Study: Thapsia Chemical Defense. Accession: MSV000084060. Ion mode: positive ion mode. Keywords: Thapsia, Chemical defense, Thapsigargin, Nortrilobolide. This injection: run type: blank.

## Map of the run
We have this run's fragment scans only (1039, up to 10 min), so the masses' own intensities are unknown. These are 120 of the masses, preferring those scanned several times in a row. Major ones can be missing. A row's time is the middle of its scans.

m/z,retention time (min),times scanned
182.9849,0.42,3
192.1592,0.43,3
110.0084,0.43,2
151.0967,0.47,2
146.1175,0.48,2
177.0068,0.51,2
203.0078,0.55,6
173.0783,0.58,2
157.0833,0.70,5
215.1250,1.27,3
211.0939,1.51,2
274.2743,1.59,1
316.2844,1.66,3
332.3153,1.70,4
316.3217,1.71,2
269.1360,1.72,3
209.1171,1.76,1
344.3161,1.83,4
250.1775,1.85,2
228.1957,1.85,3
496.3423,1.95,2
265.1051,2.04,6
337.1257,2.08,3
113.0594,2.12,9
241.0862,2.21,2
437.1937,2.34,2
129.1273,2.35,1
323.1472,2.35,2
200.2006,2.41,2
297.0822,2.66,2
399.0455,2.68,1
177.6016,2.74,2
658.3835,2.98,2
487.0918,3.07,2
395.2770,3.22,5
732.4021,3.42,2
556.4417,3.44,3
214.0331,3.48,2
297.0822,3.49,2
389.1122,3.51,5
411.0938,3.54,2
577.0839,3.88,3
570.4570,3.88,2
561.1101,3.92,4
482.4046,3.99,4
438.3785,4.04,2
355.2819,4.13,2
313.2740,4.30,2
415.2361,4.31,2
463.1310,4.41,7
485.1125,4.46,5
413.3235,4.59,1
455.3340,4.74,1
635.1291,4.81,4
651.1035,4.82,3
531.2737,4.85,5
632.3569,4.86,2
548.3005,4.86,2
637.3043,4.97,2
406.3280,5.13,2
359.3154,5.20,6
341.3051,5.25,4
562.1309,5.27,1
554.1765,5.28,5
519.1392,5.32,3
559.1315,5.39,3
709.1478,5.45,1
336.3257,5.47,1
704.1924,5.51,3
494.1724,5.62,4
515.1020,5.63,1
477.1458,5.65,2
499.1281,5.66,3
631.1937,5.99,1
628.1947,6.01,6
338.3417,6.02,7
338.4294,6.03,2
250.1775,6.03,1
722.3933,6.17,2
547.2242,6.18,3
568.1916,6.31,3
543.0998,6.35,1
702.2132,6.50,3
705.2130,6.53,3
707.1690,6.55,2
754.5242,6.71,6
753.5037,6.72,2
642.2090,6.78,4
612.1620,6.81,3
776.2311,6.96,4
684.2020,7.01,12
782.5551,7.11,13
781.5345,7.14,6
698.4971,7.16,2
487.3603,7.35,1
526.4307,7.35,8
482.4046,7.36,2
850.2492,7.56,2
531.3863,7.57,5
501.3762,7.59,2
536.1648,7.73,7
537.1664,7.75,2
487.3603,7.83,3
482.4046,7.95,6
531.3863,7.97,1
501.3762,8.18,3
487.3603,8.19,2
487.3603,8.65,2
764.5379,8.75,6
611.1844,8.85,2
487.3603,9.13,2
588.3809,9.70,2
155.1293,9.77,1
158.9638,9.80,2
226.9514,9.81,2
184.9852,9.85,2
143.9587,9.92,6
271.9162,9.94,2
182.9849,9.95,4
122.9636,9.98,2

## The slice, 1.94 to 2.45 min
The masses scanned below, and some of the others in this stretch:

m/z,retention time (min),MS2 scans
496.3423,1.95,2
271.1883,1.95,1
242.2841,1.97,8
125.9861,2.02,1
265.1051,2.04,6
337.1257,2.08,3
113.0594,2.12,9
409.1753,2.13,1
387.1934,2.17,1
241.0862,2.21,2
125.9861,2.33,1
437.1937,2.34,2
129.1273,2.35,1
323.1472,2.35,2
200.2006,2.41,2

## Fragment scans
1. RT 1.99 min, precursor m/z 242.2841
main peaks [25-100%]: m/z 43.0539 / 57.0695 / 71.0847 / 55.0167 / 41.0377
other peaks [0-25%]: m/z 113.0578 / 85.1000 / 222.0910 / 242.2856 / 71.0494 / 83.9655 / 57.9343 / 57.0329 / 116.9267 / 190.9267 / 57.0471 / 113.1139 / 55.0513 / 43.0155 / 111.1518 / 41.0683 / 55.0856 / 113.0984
Composition C16H36N+; not identified further. This scan alone may not settle the call.
Peak formulas, by exact mass: 41.0377 C3H5+; 43.0539 C3H7+; 57.0695 C4H9+; 71.0847 C5H11+; 85.1000 C6H13+; 242.2856 C16H36N+ (precursor)

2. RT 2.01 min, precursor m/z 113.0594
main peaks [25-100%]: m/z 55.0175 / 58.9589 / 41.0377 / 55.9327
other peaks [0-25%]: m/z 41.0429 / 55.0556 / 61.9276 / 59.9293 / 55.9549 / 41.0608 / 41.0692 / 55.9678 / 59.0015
Composition C6H9O2+; not identified further. This scan alone may not settle the call.
Peak formulas, by exact mass: 41.0377 C3H5+; 55.0175 C3H3O+

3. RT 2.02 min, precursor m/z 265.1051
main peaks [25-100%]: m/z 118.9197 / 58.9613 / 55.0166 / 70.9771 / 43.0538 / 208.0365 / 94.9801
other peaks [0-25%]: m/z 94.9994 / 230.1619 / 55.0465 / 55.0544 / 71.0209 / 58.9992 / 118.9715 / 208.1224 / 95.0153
Ion formula probably C12H18NaO5+. This scan alone may not settle the call. Much of the strong signal is not assigned to this ion.

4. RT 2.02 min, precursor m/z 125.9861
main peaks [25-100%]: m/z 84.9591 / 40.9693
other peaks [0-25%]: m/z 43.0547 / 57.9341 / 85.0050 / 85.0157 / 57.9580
Likely inorganic or metal-containing ion. This scan alone may not settle the call.

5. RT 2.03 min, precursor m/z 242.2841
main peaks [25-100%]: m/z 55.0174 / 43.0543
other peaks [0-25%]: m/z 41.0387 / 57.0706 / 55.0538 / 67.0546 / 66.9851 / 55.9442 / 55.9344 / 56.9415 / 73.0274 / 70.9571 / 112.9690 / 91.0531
Composition C16H36N+; not identified further. This scan alone may not settle the call. Much of the strong signal is not assigned to this ion.

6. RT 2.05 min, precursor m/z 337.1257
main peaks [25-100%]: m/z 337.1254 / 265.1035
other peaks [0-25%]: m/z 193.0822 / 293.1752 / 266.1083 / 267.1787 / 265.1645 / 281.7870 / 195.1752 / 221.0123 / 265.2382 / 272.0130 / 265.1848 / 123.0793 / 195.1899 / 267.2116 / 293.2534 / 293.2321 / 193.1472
Ion formula probably C15H22NaO7+. This scan alone may not settle the call.
Peak formulas, by exact mass: 193.0822 C9H14NaO3+; 265.1035 C12H18NaO5+; 337.1254 C15H22NaO7+ (precursor)

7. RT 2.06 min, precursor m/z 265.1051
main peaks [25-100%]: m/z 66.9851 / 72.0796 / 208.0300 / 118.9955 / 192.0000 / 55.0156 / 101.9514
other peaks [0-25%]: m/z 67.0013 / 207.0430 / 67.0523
Ion formula probably C12H18NaO5+. This scan alone may not settle the call. Much of the strong signal is not assigned to this ion.

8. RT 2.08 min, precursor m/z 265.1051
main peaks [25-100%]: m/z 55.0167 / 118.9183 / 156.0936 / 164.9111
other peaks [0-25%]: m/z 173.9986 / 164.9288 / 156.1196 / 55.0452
Ion formula probably C12H18NaO5+. This scan alone may not settle the call. Much of the strong signal is not assigned to this ion.

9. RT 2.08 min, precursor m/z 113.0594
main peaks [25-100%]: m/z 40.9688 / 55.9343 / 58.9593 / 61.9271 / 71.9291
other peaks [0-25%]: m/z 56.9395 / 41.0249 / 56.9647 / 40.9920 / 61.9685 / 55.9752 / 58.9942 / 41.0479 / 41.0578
Ion formula probably C6H9O2+. Much of the strong signal is not assigned to this ion.

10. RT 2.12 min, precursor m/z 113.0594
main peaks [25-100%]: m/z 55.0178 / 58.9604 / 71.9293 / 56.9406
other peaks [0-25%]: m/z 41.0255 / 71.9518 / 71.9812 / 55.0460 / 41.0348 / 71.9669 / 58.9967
Ion C6H9O2+, likely [M+H]+ of C6H8O2; structure open. Much of the strong signal is not assigned to this ion.

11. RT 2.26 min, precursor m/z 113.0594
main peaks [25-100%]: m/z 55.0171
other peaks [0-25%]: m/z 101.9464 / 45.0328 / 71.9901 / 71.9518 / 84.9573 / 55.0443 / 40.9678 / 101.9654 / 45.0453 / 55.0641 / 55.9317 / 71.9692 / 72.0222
Ion formula probably C6H9O2+.
Peak formulas, by exact mass: 45.0328 C2H5O+; 55.0171 C3H3O+

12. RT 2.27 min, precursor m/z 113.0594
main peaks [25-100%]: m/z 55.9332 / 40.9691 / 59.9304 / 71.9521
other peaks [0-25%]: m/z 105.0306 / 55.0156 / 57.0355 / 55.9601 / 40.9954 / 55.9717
Ion formula probably C6H9O2+. Much of the strong signal is not assigned to this ion.

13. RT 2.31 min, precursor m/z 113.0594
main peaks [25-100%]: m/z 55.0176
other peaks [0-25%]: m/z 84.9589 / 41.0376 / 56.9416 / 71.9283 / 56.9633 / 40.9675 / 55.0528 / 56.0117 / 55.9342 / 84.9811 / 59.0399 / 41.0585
Ion C6H9O2+, likely [M+H]+ of C6H8O2; structure open. This scan alone may not settle the call.
Peak formulas, by exact mass: 41.0376 C3H5+; 55.0176 C3H3O+

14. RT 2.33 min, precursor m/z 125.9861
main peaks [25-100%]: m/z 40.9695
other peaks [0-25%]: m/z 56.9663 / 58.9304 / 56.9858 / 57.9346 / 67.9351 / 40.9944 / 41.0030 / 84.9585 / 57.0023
Likely inorganic or metal-containing ion.

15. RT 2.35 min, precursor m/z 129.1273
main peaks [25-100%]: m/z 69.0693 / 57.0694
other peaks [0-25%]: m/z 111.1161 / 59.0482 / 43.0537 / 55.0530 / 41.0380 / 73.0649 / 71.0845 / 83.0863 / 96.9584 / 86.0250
Composition C8H17O+; not identified further.
Peak formulas, by exact mass: 41.0380 C3H5+; 43.0537 C3H7+; 55.0530 C4H7+; 57.0694 C4H9+; 59.0482 C3H7O+; 69.0693 C5H9+; 71.0845 C5H11+; 73.0649 C4H9O+; 83.0863 C6H11+; 111.1161 C8H15+

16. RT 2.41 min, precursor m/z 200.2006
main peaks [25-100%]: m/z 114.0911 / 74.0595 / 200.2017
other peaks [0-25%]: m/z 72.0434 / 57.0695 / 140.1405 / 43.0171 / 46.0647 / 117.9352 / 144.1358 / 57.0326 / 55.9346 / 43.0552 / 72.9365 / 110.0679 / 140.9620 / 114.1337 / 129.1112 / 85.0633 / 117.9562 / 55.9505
Ion C12H26NO+, likely [M+H]+ of C12H25NO; structure open.
Peak formulas, by exact mass: 43.0171 C2H3O+; 43.0552 C3H7+; 46.0647 C2H8N+; 57.0326 C3H5O+; 57.0695 C4H9+; 72.0434 C3H6NO+; 74.0595 C3H8NO+; 114.0911 C6H12NO+; 200.2017 C12H26NO+ (precursor)

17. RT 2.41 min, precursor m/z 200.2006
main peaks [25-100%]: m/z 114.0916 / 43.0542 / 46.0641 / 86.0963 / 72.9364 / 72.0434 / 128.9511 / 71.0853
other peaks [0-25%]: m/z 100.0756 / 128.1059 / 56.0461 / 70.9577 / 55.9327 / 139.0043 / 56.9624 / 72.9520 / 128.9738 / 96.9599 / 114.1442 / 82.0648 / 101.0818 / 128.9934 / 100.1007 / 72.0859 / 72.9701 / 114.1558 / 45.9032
Ion C12H26NO+, likely [M+H]+ of C12H25NO; structure open.
Peak formulas, by exact mass: 43.0542 C3H7+; 46.0641 C2H8N+; 71.0853 C5H11+; 72.0434 C3H6NO+; 86.0963 C5H12N+; 100.0756 C5H10NO+; 114.0916 C6H12NO+; 128.1059 C7H14NO+
Chance of each structure for C12H25NO [M+H]+: N,N-Dimethyldecanamide, CCCCCCCCCC(=O)N(C)C (0.07); 1-aminododecan-3-one, CCCCCCCCCC(=O)CCN (0.04); Dodecanamide, CCCCCCCCCCCC(N)=O (0.03); not listed (0.86)

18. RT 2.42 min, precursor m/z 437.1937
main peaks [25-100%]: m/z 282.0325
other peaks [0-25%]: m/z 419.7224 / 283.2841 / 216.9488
Ion formula probably C24H30NaO6+. This scan alone may not settle the call. Much of the strong signal is not assigned to this ion.

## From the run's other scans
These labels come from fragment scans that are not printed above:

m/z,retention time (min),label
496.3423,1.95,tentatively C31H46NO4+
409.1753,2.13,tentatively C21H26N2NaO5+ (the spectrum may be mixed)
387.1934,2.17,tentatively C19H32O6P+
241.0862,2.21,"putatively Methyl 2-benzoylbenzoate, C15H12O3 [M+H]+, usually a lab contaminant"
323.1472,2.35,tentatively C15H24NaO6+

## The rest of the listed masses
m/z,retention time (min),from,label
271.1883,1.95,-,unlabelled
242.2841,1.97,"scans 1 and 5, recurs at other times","probably C16H36N+ (perhaps background, or a peak's tail)"
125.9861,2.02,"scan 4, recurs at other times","probably an inorganic or metal-containing ion (perhaps background, or a peak's tail)"
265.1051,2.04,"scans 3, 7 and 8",tentatively C12H18NaO5+ (the spectrum may be mixed)
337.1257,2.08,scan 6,tentatively C15H22NaO7+
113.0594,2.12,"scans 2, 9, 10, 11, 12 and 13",probably C6H8O2 [M+H]+ (the spectrum may be mixed)
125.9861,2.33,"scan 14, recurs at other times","probably an inorganic or metal-containing ion (perhaps background, or a peak's tail)"
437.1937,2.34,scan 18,tentatively C24H30NaO6+ (the spectrum may be mixed)
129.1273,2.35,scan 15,C8H17O+
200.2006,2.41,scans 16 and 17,probably C12H25NO [M+H]+